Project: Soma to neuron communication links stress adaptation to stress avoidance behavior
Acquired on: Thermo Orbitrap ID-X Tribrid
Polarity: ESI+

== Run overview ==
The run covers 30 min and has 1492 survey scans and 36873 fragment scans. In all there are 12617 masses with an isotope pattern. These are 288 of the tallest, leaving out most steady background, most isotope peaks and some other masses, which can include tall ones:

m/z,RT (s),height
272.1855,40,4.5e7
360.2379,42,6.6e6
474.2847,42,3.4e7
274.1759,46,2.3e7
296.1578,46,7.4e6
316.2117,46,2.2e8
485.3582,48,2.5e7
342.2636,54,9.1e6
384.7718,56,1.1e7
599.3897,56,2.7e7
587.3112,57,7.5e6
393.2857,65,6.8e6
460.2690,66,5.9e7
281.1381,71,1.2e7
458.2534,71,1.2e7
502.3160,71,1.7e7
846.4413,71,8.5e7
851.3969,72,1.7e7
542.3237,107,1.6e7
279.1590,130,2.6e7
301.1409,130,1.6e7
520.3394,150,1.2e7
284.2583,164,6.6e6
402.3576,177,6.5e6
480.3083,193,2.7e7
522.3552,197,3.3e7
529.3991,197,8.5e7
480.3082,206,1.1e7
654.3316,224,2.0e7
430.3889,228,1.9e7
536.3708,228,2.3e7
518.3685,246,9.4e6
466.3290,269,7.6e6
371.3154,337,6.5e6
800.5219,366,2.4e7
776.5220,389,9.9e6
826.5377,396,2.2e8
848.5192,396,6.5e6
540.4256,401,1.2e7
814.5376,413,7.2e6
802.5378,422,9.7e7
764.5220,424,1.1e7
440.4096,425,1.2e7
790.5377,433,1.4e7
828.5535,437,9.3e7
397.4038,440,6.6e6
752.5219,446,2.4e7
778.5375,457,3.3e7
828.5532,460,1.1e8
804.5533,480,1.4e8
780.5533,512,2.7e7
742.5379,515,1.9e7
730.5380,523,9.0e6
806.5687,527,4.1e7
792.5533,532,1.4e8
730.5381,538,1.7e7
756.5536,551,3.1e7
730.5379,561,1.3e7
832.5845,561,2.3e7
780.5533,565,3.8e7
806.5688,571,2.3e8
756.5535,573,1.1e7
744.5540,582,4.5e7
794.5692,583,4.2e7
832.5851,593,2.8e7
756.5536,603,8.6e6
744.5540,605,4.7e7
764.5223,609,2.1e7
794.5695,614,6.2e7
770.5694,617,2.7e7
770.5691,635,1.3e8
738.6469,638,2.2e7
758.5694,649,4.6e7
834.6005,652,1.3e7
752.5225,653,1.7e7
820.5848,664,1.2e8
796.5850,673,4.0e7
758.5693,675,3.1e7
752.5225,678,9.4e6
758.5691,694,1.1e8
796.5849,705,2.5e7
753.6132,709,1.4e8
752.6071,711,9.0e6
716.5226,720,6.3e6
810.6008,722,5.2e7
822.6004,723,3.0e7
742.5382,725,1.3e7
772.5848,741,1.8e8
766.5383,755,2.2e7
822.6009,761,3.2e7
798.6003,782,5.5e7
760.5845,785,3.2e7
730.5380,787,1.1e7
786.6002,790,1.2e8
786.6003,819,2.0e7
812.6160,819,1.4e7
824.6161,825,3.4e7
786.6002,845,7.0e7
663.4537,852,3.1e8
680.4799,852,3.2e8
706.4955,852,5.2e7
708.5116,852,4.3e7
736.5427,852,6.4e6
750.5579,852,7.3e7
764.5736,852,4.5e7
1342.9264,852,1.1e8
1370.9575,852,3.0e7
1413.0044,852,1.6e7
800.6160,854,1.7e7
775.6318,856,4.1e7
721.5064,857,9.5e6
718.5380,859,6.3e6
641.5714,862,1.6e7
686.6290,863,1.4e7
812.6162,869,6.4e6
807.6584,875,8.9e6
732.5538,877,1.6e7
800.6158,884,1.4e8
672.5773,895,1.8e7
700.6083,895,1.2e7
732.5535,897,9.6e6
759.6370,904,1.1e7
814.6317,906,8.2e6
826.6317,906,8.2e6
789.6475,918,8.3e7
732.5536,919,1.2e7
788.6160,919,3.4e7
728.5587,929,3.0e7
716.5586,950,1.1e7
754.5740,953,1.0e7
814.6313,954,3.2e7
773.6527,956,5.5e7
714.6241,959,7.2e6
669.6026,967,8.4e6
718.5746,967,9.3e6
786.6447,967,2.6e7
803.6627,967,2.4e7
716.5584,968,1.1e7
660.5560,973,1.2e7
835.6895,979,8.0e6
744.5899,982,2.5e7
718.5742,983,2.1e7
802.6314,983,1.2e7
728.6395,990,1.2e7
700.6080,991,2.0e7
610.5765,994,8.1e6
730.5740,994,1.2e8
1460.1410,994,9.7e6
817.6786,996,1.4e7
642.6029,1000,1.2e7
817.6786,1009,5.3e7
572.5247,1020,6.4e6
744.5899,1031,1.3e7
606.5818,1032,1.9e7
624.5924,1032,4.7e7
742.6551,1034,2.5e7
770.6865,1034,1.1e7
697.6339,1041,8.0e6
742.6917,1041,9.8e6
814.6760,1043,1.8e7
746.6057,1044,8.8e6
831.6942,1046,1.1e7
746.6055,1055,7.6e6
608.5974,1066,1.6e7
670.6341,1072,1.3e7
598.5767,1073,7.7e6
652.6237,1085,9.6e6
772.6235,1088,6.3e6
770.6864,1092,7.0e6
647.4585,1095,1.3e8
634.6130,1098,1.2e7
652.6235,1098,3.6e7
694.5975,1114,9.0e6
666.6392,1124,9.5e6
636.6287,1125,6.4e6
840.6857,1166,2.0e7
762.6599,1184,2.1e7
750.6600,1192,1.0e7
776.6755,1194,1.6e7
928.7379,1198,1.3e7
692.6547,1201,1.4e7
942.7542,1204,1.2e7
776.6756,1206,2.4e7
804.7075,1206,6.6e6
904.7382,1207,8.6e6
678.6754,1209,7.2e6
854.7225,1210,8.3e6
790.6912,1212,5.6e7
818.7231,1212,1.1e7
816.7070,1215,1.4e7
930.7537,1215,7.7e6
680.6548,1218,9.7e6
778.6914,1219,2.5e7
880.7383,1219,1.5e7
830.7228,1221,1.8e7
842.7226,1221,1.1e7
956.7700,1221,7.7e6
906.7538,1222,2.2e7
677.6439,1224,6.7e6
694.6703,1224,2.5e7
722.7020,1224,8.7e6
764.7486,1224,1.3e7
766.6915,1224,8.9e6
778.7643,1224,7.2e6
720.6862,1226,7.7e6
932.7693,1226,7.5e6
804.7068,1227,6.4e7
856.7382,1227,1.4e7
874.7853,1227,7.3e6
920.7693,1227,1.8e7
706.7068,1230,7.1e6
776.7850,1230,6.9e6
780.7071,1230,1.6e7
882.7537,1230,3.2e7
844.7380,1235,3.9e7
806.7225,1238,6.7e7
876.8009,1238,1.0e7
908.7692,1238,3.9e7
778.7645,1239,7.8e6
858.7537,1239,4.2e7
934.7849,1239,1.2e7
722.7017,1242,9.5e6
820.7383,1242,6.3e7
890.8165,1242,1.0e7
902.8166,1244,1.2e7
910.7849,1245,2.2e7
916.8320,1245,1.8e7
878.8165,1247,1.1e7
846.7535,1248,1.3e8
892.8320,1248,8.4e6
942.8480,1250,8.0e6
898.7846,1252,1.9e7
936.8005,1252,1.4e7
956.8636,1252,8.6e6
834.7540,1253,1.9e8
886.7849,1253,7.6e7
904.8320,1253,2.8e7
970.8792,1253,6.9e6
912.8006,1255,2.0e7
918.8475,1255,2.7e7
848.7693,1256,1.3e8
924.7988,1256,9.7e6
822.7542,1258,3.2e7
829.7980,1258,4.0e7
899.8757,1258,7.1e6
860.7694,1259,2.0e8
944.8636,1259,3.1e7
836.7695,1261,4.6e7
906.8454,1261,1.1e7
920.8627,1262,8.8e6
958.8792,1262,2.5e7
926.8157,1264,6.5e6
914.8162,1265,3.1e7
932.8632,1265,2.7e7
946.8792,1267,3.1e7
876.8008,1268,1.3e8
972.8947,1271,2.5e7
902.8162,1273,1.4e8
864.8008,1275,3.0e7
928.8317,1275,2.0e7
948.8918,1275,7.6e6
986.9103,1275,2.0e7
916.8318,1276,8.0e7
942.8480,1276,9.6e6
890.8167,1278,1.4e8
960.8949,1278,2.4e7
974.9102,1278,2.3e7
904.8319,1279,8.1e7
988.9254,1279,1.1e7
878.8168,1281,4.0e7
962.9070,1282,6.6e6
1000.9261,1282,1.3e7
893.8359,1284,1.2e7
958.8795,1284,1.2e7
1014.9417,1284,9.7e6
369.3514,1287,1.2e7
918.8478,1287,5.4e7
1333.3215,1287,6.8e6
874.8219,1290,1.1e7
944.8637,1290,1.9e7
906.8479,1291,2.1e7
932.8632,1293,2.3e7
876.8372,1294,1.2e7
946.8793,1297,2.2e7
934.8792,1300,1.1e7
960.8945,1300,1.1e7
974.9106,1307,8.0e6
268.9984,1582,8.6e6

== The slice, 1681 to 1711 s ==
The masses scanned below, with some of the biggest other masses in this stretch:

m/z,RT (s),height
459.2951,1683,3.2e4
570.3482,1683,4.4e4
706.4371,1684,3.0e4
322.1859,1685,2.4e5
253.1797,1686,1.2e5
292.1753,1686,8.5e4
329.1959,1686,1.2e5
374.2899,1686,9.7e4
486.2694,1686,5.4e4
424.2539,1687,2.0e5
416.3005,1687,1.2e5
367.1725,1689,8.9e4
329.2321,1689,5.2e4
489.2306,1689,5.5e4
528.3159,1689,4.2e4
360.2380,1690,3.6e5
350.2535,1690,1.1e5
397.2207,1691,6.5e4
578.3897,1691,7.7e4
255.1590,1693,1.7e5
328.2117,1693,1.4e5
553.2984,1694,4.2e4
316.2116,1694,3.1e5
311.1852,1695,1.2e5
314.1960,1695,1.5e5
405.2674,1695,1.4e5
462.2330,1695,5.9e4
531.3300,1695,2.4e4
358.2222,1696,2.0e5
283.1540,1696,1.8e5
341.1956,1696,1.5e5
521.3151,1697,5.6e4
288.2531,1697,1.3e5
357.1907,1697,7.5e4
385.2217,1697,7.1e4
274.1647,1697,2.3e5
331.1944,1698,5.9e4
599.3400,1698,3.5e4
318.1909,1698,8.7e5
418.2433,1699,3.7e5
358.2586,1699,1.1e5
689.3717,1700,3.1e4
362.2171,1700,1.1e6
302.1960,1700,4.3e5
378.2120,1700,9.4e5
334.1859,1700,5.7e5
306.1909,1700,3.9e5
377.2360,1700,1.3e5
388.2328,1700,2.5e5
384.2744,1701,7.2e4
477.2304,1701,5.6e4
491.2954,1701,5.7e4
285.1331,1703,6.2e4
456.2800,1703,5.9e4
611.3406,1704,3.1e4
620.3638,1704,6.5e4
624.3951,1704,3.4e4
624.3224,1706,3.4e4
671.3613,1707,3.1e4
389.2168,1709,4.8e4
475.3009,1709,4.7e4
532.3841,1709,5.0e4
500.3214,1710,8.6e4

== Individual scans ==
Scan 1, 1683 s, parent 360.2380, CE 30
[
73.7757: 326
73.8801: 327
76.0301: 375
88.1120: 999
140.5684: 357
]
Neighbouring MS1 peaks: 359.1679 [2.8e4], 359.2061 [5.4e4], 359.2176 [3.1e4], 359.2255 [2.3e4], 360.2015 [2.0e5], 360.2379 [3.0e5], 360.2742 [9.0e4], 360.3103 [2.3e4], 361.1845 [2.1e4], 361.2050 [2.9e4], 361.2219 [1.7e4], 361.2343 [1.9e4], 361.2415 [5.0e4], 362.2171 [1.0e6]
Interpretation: Tentative composition C18H34NO6+. A better scan would help confirm this. Confidence 0.88. The spectrum may be mixed.
Annotated peaks: 88.1120 C5H14N+ | 76.0301 C6H4+•

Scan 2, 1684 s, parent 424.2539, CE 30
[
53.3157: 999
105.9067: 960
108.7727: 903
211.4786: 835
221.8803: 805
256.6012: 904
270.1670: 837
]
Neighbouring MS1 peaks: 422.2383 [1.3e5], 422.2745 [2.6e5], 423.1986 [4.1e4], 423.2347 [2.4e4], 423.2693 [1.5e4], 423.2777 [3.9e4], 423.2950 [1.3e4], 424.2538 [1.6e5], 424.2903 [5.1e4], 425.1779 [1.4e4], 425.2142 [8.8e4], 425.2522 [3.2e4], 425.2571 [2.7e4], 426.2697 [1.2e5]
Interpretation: Tentative composition C19H38NO9+. Another ion of the same compound would help confirm this. Some main peaks are unassigned, so the spectrum may be mixed.

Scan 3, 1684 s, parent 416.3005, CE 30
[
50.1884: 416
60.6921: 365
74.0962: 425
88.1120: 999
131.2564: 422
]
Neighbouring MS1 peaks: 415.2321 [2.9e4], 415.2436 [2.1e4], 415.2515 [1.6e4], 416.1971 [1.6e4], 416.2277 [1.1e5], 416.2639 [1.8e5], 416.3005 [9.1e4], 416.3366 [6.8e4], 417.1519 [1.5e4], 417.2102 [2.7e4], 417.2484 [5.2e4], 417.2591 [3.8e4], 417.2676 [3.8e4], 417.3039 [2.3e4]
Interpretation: Tentative composition C22H42NO6+. A better scan would help confirm this. Confidence 0.82. The spectrum may be mixed.
Annotated peaks: 88.1120 C5H14N+ | 74.0962 C4H12N+

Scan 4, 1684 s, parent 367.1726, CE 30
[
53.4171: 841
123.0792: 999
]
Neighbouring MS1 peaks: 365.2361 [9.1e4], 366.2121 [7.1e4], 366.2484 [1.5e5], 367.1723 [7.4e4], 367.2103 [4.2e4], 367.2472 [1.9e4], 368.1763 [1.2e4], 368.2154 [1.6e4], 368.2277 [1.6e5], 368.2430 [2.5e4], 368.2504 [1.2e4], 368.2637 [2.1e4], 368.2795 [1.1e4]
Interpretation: The ion is C17H28NaO7+. Another ion of the same compound would help confirm this.

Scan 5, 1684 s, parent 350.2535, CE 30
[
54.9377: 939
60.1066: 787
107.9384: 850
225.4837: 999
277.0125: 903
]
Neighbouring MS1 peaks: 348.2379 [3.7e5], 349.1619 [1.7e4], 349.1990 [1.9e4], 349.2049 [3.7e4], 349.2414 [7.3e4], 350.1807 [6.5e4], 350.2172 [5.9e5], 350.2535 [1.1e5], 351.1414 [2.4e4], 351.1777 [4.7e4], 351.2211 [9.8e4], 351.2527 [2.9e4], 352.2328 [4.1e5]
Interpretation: Tentative composition C17H36NO6+. A better scan would help confirm this. Some main peaks are unassigned, so the spectrum may be mixed. The spectrum may be mixed.

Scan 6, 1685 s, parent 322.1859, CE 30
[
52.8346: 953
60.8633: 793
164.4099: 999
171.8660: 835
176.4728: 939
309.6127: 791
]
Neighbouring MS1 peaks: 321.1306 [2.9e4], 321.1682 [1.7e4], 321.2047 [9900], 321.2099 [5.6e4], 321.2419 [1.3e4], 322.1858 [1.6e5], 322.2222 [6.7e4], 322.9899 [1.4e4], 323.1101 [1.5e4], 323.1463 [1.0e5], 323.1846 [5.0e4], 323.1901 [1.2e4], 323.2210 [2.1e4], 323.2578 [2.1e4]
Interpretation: Tentative composition C14H28NO7+. Another ion of the same compound would help confirm this. Some main peaks are unassigned, so the spectrum may be mixed.

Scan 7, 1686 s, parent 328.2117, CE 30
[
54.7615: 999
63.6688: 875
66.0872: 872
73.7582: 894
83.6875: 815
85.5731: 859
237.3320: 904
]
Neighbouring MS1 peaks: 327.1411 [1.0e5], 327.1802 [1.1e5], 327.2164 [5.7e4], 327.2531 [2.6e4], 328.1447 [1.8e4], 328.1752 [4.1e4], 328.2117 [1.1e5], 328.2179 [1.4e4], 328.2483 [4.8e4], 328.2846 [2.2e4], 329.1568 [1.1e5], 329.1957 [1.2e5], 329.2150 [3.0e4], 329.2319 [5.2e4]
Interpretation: The ion is C17H30NO5+. A better scan would help confirm this. Some main peaks are unassigned, so the spectrum may be mixed. The spectrum may be mixed.

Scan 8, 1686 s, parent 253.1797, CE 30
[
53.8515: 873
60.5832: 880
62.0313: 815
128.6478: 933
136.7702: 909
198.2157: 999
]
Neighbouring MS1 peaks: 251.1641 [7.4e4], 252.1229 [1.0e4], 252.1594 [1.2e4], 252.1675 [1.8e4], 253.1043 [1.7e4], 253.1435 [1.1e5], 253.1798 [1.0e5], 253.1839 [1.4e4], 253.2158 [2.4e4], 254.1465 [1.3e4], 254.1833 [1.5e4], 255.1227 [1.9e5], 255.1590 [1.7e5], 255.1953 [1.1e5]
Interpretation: Tentative composition C15H25O3+. A better scan would help confirm this. Some main peaks are unassigned, so the spectrum may be mixed. The spectrum may be mixed.

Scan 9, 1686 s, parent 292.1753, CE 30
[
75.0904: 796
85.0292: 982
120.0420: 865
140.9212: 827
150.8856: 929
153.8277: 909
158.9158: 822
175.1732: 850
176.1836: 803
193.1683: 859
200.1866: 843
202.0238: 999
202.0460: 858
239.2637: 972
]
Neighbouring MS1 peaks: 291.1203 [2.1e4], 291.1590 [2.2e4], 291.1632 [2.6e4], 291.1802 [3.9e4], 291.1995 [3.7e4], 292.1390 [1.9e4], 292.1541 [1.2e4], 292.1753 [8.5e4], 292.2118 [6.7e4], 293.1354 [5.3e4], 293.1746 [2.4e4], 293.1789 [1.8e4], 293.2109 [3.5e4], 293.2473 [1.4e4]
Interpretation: The ion is C13H26NO6+. Another ion of the same compound would help confirm this. Some main peaks are unassigned, so the spectrum may be mixed. The spectrum may be mixed.

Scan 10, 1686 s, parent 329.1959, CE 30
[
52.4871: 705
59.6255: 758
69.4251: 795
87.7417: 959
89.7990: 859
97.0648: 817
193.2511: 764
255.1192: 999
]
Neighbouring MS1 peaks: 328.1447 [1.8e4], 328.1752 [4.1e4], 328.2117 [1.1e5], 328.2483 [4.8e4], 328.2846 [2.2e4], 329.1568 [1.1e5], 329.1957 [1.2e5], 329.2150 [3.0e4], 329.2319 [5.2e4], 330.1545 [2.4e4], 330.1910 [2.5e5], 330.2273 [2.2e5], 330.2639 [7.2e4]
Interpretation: Tentative composition C17H29O6+. Another ion of the same compound would help confirm this. Some main peaks are unassigned, so the spectrum may be mixed. The spectrum may be mixed.

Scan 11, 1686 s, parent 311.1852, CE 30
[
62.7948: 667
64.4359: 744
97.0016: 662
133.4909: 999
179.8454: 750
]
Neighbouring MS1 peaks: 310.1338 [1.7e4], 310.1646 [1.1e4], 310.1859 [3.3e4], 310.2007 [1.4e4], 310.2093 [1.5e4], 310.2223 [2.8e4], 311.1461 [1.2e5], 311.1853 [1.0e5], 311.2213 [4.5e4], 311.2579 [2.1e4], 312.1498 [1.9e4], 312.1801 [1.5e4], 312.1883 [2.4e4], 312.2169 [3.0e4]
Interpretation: Tentative composition C17H27O5+. Another ion of the same compound would help confirm this. Some main peaks are unassigned, so the spectrum may be mixed. The spectrum may be mixed.

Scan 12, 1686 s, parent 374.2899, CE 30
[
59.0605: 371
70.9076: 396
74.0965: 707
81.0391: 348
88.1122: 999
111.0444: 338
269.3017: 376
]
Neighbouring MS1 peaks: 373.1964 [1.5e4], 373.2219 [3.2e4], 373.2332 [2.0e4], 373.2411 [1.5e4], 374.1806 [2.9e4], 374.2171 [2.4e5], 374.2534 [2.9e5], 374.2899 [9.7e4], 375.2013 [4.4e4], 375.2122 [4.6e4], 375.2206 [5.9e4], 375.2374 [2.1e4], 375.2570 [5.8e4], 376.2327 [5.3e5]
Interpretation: Tentative composition C20H40NO5+. A better scan would help confirm this. Confidence 0.88. The spectrum may be mixed.
Annotated peaks: 111.0444 C6H7O2+ | 88.1122 C5H14N+ | 74.0965 C4H12N+

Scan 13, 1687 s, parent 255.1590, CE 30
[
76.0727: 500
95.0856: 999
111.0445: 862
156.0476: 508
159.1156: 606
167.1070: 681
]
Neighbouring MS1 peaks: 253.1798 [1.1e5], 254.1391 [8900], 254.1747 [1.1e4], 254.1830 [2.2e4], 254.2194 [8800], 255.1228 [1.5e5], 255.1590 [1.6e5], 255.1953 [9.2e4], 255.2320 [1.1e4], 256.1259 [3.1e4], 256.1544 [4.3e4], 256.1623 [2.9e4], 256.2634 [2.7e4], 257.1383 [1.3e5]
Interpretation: Tentative composition C14H23O4+. A better scan would help confirm this. Confidence 0.88. The spectrum may be mixed.
Annotated peaks: 167.1070 C10H15O2+ (C4H8O2 lost) | 159.1156 C12H15+ | 111.0445 C6H7O2+ | 95.0856 C7H11+

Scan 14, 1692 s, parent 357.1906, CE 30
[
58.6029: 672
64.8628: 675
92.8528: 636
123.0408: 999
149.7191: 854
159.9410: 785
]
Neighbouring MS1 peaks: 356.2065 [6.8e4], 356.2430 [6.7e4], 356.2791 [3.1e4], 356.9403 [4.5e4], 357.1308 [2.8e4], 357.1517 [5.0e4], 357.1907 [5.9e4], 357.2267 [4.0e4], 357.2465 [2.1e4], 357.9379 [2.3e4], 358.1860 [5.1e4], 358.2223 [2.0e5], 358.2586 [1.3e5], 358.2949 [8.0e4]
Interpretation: Tentative composition C18H29O7+. Another ion of the same compound would help confirm this. Some main peaks are unassigned, so the spectrum may be mixed. The spectrum may be mixed.

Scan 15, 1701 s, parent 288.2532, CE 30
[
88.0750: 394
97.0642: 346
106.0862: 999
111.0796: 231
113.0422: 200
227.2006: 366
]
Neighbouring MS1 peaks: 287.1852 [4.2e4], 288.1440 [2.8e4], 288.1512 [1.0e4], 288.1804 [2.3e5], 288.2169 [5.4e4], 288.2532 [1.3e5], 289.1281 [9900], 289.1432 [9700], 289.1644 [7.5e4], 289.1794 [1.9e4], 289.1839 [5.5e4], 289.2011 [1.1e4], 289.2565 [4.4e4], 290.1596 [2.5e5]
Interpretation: [M+H]+ of C16H33NO3: Lauryl diethanolamide, CCCCCCCCCCCC(=O)N(CCO)CCO, or an isomer much like it. Confidence 0.95. Likely class: Fatty Acyls.
Annotated peaks: 227.2006 C14H27O2+ (C2H7NO lost) | 111.0796 C7H11O+ | 106.0862 C4H12NO2+ | 97.0642 C6H9O+ | 88.0750 C4H10NO+
Structure candidates for C16H33NO3 [M+H]+, most likely first: Lauryl diethanolamide, CCCCCCCCCCCC(=O)N(CCO)CCO: 15% | not listed: 85%

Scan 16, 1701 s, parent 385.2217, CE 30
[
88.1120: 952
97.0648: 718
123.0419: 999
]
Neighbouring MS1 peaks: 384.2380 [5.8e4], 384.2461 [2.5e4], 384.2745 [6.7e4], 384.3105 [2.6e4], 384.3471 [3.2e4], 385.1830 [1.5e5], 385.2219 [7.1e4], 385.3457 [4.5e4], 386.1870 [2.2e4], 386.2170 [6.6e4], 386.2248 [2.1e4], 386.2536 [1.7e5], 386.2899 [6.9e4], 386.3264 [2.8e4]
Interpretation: Tentative composition C20H33O7+. Another ion of the same compound would help confirm this. Some main peaks are unassigned, so the spectrum may be mixed. The spectrum may be mixed.

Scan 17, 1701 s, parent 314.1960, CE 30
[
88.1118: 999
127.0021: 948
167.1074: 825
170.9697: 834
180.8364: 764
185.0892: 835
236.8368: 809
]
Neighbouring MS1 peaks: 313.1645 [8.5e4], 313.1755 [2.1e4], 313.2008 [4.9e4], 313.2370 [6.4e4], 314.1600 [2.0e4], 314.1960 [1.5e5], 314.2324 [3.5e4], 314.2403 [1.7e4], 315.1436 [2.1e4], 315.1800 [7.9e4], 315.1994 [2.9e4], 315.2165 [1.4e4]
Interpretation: Tentative composition C16H28NO5+. Some main peaks are unassigned, so the spectrum may be mixed.

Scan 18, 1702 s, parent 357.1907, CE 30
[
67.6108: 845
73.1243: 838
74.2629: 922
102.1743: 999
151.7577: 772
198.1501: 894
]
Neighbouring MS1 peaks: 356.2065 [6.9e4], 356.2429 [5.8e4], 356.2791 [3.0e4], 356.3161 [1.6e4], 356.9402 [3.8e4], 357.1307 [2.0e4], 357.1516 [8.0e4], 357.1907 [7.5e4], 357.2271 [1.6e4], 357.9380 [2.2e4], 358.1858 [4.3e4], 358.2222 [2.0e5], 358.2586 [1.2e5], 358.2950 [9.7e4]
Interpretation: Tentative composition C18H29O7+. Another ion of the same compound would help confirm this. Some main peaks are unassigned, so the spectrum may be mixed. The spectrum may be mixed.

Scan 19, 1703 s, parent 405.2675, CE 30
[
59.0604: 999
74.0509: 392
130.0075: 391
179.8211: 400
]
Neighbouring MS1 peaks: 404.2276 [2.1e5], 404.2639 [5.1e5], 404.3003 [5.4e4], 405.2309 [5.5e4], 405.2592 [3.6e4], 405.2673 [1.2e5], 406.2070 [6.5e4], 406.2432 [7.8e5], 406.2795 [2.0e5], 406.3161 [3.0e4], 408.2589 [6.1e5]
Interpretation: Tentative composition C20H38NO7+. What was isolated is the M+1 isotope of that ion. The spectrum may be mixed.

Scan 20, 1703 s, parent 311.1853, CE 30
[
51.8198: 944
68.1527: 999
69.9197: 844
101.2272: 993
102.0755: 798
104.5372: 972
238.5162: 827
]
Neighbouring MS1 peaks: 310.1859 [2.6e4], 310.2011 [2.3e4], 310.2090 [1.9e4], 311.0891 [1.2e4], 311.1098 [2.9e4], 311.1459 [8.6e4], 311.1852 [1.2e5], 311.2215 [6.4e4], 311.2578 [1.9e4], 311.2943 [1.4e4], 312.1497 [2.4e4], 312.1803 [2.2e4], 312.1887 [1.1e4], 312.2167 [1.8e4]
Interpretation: Tentative composition C17H27O5+. Another ion of the same compound would help confirm this. Some main peaks are unassigned, so the spectrum may be mixed. The spectrum may be mixed.

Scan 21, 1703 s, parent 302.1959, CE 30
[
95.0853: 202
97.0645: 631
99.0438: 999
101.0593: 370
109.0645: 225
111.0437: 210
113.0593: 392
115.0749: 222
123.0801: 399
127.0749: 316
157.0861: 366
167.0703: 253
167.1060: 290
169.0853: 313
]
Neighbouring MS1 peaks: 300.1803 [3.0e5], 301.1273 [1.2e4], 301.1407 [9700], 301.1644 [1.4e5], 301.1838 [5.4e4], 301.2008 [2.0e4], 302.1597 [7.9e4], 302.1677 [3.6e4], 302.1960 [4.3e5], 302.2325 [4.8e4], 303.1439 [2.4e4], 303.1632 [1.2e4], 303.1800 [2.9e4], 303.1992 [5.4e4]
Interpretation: The ion is C15H28NO5+. Confidence 1.00.
Annotated peaks: 169.0853 C9H13O3+ | 167.1060 C10H15O2+ | 157.0861 C8H13O3+ | 127.0749 C7H11O2+ | 123.0801 C8H11O+ | 115.0749 C6H11O2+ | 113.0593 C6H9O2+ | 111.0437 C6H7O2+ | 109.0645 C7H9O+ | 101.0593 C5H9O2+ | 99.0438 C5H7O2+ | 97.0645 C6H9O+ | 95.0853 C7H11+

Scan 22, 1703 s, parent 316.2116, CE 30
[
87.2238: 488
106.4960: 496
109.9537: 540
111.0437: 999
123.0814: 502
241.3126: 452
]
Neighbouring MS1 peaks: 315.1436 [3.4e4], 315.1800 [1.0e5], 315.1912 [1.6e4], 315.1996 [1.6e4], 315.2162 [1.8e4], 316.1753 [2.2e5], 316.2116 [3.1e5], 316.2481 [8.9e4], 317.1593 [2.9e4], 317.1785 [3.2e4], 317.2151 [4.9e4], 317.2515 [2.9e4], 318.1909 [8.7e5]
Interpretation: Tentative composition C16H30NO5+. Some main peaks are unassigned, so the spectrum may be mixed. The spectrum may be mixed.

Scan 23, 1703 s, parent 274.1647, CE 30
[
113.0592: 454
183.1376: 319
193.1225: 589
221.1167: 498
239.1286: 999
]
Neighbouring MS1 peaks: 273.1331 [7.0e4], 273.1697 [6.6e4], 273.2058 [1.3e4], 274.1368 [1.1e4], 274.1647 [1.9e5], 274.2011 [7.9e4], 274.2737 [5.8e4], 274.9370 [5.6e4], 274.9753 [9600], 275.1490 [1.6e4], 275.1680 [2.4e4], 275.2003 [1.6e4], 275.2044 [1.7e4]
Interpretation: The ion is C13H24NO5+. Confidence 0.96. The spectrum may be mixed.
Annotated peaks: 221.1167 C13H17O3+ (2 H2O + NH3 lost) | 193.1225 C12H17O2+ | 183.1376 C11H19O2+ (C2H5NO3 lost) | 113.0592 C6H9O2+

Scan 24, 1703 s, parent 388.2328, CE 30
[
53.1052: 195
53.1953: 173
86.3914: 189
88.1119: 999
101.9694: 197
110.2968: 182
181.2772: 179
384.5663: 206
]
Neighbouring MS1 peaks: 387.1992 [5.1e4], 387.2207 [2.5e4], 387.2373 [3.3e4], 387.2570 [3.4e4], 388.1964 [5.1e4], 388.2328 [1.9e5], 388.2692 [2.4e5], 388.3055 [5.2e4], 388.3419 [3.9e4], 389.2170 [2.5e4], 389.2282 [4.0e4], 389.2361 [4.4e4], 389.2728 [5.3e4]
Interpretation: Tentative composition C19H34NO7+. A better scan would help confirm this. Some main peaks are unassigned, so the spectrum may be mixed. The spectrum may be mixed.

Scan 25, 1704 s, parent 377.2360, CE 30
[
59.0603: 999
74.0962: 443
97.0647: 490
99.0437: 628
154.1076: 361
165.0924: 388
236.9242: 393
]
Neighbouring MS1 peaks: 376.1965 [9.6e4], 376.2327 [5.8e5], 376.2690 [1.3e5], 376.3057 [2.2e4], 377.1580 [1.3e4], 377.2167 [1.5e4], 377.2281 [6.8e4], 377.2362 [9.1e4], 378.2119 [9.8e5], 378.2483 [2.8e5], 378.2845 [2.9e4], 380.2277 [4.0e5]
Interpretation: Tentative composition C18H34NO7+. What was isolated is the M+1 isotope of that ion. The spectrum may be mixed.

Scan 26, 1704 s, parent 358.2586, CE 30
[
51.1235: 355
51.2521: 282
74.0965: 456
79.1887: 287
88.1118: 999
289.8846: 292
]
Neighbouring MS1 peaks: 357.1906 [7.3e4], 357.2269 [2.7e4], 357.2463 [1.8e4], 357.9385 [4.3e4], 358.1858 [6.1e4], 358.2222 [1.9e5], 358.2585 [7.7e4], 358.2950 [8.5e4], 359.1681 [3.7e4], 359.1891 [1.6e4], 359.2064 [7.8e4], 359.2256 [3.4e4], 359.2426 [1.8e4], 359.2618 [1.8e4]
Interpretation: Tentative composition C19H36NO5+. Confidence 0.52. The spectrum may be mixed.
Annotated peaks: 88.1118 C5H14N+ | 74.0965 C4H12N+

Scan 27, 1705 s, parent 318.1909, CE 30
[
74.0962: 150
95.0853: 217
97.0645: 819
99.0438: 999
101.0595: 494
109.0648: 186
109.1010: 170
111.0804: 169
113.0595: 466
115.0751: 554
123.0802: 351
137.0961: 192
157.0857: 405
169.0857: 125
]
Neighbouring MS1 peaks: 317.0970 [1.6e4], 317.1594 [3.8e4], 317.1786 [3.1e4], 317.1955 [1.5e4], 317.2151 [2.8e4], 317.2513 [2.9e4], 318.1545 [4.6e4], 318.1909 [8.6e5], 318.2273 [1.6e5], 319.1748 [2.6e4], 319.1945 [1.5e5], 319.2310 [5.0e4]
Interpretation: The ion is C15H28NO6+. Confidence 0.94.
Annotated peaks: 169.0857 C9H13O3+ | 157.0857 C8H13O3+ | 137.0961 C9H13O+ | 123.0802 C8H11O+ | 115.0751 C6H11O2+ | 113.0595 C6H9O2+ | 111.0804 C7H11O+ | 109.1010 C8H13+ | 109.0648 C7H9O+ | 101.0595 C5H9O2+ | 99.0438 C5H7O2+ | 97.0645 C6H9O+ | 95.0853 C7H11+

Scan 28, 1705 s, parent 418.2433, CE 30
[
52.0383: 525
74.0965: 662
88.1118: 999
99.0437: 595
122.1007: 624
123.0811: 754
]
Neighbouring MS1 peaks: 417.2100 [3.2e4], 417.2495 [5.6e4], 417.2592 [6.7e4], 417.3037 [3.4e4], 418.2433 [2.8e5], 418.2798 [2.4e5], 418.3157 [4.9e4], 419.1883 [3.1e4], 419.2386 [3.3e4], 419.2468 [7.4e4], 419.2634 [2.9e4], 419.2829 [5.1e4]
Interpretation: Tentative composition C20H36NO8+. Another ion of the same compound would help confirm this. Confidence 0.55. The spectrum may be mixed.
Annotated peaks: 123.0811 C8H11O+ | 99.0437 C5H7O2+ | 88.1118 C5H14N+ | 74.0965 C4H12N+

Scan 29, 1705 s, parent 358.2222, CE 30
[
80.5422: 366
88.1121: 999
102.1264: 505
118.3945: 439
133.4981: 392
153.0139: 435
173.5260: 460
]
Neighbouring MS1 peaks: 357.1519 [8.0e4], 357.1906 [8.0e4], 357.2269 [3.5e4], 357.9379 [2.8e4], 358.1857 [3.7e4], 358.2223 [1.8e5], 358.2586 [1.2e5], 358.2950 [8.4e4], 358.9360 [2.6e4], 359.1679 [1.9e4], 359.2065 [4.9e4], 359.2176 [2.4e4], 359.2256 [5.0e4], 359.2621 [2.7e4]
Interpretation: Tentative composition C18H32NO6+. A better scan would help confirm this. Some main peaks are unassigned, so the spectrum may be mixed. The spectrum may be mixed.

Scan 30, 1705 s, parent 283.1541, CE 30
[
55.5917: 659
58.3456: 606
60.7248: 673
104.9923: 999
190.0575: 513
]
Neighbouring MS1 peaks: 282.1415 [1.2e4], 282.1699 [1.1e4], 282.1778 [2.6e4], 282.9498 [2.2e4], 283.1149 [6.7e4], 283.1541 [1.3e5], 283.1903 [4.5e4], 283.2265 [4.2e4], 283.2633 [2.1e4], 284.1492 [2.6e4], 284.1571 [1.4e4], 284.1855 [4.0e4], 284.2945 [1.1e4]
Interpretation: The ion is C15H23O5+. May be an in-source fragment. Some main peaks are unassigned, so the spectrum may be mixed. The spectrum may be mixed.

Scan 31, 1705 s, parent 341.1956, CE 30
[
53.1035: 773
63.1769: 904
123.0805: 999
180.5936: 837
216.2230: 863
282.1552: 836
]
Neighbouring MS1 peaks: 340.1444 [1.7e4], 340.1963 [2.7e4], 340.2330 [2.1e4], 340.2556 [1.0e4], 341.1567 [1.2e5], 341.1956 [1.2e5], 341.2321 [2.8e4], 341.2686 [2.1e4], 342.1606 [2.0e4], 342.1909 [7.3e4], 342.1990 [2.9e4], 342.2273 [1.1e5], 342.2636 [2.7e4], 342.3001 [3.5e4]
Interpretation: Tentative composition C18H29O6+. Some main peaks are unassigned, so the spectrum may be mixed. The spectrum may be mixed.

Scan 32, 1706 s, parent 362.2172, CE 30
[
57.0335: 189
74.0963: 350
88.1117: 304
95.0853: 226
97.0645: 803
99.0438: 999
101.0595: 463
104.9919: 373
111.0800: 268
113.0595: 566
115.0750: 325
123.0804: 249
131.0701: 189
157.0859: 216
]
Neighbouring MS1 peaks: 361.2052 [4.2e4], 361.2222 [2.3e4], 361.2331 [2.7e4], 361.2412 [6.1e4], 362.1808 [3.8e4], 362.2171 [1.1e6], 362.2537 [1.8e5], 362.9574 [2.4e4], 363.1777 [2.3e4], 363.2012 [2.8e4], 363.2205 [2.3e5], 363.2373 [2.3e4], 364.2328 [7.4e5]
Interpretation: The ion is C17H32NO7+. Confidence 0.98.
Annotated peaks: 157.0859 C8H13O3+ | 131.0701 C6H11O3+ | 123.0804 C8H11O+ | 115.0750 C6H11O2+ | 113.0595 C6H9O2+ | 111.0800 C7H11O+ | 101.0595 C5H9O2+ | 99.0438 C5H7O2+ | 97.0645 C6H9O+ | 95.0853 C7H11+ | 57.0335 C3H5O+

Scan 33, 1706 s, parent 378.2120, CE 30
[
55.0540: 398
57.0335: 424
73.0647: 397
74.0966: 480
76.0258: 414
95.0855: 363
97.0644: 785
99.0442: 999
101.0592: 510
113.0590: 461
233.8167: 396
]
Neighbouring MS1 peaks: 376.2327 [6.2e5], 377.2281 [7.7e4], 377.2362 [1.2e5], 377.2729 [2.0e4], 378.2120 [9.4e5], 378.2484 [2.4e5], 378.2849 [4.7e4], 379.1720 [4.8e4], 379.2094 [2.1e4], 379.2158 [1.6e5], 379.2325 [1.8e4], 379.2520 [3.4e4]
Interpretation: The ion is C17H32NO8+. Confidence 0.98.
Annotated peaks: 113.0590 C6H9O2+ | 101.0592 C5H9O2+ | 99.0442 C5H7O2+ | 97.0644 C6H9O+ | 95.0855 C7H11+ | 73.0647 C4H9O+ | 57.0335 C3H5O+ | 55.0540 C4H7+

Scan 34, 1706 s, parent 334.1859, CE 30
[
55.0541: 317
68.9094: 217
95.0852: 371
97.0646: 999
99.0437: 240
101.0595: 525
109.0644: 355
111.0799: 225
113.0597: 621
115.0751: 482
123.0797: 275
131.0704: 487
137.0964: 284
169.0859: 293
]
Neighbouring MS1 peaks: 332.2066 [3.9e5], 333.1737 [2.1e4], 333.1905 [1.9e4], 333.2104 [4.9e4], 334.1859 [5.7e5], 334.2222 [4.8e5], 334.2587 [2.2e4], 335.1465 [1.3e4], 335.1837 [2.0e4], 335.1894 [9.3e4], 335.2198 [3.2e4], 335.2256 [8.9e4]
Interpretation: The ion is C15H28NO7+. Confidence 0.97.
Annotated peaks: 169.0859 C9H13O3+ | 137.0964 C9H13O+ | 131.0704 C6H11O3+ | 123.0797 C8H11O+ | 115.0751 C6H11O2+ | 113.0597 C6H9O2+ | 111.0799 C7H11O+ | 109.0644 C7H9O+ | 101.0595 C5H9O2+ | 99.0437 C5H7O2+ | 97.0646 C6H9O+ | 95.0852 C7H11+ | 55.0541 C4H7+

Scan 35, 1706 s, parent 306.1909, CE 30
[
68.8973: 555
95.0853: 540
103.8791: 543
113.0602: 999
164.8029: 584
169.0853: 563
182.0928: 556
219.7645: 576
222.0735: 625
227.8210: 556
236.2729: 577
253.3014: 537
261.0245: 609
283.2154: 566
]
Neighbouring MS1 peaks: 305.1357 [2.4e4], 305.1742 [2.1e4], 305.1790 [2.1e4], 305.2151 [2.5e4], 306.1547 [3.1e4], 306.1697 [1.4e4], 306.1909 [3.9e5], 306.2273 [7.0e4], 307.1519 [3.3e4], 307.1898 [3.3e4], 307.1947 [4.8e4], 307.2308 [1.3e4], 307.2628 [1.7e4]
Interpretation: The ion is C14H28NO6+. A better scan would help confirm this. Some main peaks are unassigned, so the spectrum may be mixed.

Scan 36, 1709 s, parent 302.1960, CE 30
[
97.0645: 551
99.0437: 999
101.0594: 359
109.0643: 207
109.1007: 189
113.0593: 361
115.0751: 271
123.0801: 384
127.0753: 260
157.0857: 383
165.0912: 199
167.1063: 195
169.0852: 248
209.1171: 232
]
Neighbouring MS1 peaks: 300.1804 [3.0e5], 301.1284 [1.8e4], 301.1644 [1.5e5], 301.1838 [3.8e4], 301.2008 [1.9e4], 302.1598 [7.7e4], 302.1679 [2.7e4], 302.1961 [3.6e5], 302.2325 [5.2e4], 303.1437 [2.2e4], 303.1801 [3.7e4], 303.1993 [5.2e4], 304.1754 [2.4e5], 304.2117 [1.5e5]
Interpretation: The ion is C15H28NO5+. Confidence 1.00.
Annotated peaks: 209.1171 C12H17O3+ | 169.0852 C9H13O3+ | 167.1063 C10H15O2+ | 165.0912 C10H13O2+ | 157.0857 C8H13O3+ | 127.0753 C7H11O2+ | 123.0801 C8H11O+ | 115.0751 C6H11O2+ | 113.0593 C6H9O2+ | 109.1007 C8H13+ | 109.0643 C7H9O+ | 101.0594 C5H9O2+ | 99.0437 C5H7O2+ | 97.0645 C6H9O+

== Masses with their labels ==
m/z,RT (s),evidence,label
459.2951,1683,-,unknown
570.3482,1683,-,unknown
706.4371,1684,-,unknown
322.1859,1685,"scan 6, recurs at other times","tentatively C14H28NO7+ (the spectrum may be mixed) (perhaps background, or a peak's tail)"
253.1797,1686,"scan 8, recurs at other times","tentatively C15H25O3+ (the spectrum may be mixed) (perhaps background, or a peak's tail)"
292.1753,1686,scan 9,probably C13H26NO6+ (the spectrum may be mixed)
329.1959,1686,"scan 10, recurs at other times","tentatively C17H29O6+ (the spectrum may be mixed) (perhaps background, or a peak's tail)"
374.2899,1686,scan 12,tentatively C20H40NO5+ (the spectrum may be mixed)
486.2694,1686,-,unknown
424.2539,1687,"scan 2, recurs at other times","tentatively C19H38NO9+ (the spectrum may be mixed) (perhaps background, or a peak's tail)"
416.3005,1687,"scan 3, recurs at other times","tentatively C22H42NO6+ (the spectrum may be mixed) (perhaps background, or a peak's tail)"
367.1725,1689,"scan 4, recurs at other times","probably C17H28NaO7+ (perhaps background, or a peak's tail)"
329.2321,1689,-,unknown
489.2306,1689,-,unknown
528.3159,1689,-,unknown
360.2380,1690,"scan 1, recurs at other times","tentatively C18H34NO6+ (the spectrum may be mixed) (perhaps background, or a peak's tail)"
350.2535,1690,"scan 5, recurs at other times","tentatively C17H36NO6+ (the spectrum may be mixed) (perhaps background, or a peak's tail)"
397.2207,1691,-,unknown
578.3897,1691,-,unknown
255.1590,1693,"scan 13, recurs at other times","tentatively C14H23O4+ (the spectrum may be mixed) (perhaps background, or a peak's tail)"
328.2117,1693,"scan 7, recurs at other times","probably C17H30NO5+ (the spectrum may be mixed) (perhaps background, or a peak's tail)"
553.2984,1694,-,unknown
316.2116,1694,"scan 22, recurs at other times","tentatively C16H30NO5+ (the spectrum may be mixed) (perhaps background, or a peak's tail)"
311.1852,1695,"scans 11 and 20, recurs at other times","tentatively C17H27O5+ (the spectrum may be mixed) (perhaps background, or a peak's tail)"
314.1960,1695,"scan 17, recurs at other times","tentatively C16H28NO5+ (the spectrum may be mixed) (perhaps background, or a peak's tail)"
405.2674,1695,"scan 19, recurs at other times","perhaps an isotope peak of C20H38NO7+ (perhaps background, or a peak's tail)"
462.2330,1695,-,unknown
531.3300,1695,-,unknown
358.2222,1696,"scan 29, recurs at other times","tentatively C18H32NO6+ (the spectrum may be mixed) (perhaps background, or a peak's tail)"
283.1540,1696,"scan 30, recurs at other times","probably C15H23O5+ (the spectrum may be mixed) (perhaps background, or a peak's tail)"
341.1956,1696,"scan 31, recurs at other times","tentatively C18H29O6+ (the spectrum may be mixed) (perhaps background, or a peak's tail)"
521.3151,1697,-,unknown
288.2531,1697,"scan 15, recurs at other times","Lauryl diethanolamide or an isomer, C16H33NO3 [M+H]+, usually a lab contaminant (perhaps background, or a peak's tail)"
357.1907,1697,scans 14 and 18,tentatively C18H29O7+ (the spectrum may be mixed)
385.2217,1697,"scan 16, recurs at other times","tentatively C20H33O7+ (the spectrum may be mixed) (perhaps background, or a peak's tail)"
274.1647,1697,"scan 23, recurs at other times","C13H24NO5+ (the spectrum may be mixed) (perhaps background, or a peak's tail)"
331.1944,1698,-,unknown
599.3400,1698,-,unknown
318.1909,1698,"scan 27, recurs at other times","C15H28NO6+ (perhaps background, or a peak's tail)"
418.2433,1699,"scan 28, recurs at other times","tentatively C20H36NO8+ (the spectrum may be mixed) (perhaps background, or a peak's tail)"
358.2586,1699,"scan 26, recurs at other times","tentatively C19H36NO5+ (the spectrum may be mixed) (perhaps background, or a peak's tail)"
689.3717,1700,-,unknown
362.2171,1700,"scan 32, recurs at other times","C17H32NO7+ (perhaps background, or a peak's tail)"
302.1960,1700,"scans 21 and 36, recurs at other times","C15H28NO5+ (perhaps background, or a peak's tail)"
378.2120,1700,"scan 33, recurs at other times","C17H32NO8+ (perhaps background, or a peak's tail)"
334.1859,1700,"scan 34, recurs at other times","C15H28NO7+ (perhaps background, or a peak's tail)"
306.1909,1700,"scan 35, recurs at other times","probably C14H28NO6+ (the spectrum may be mixed) (perhaps background, or a peak's tail)"
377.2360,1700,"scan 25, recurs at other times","perhaps an isotope peak of C18H34NO7+ (perhaps background, or a peak's tail)"
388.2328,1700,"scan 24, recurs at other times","tentatively C19H34NO7+ (the spectrum may be mixed) (perhaps background, or a peak's tail)"
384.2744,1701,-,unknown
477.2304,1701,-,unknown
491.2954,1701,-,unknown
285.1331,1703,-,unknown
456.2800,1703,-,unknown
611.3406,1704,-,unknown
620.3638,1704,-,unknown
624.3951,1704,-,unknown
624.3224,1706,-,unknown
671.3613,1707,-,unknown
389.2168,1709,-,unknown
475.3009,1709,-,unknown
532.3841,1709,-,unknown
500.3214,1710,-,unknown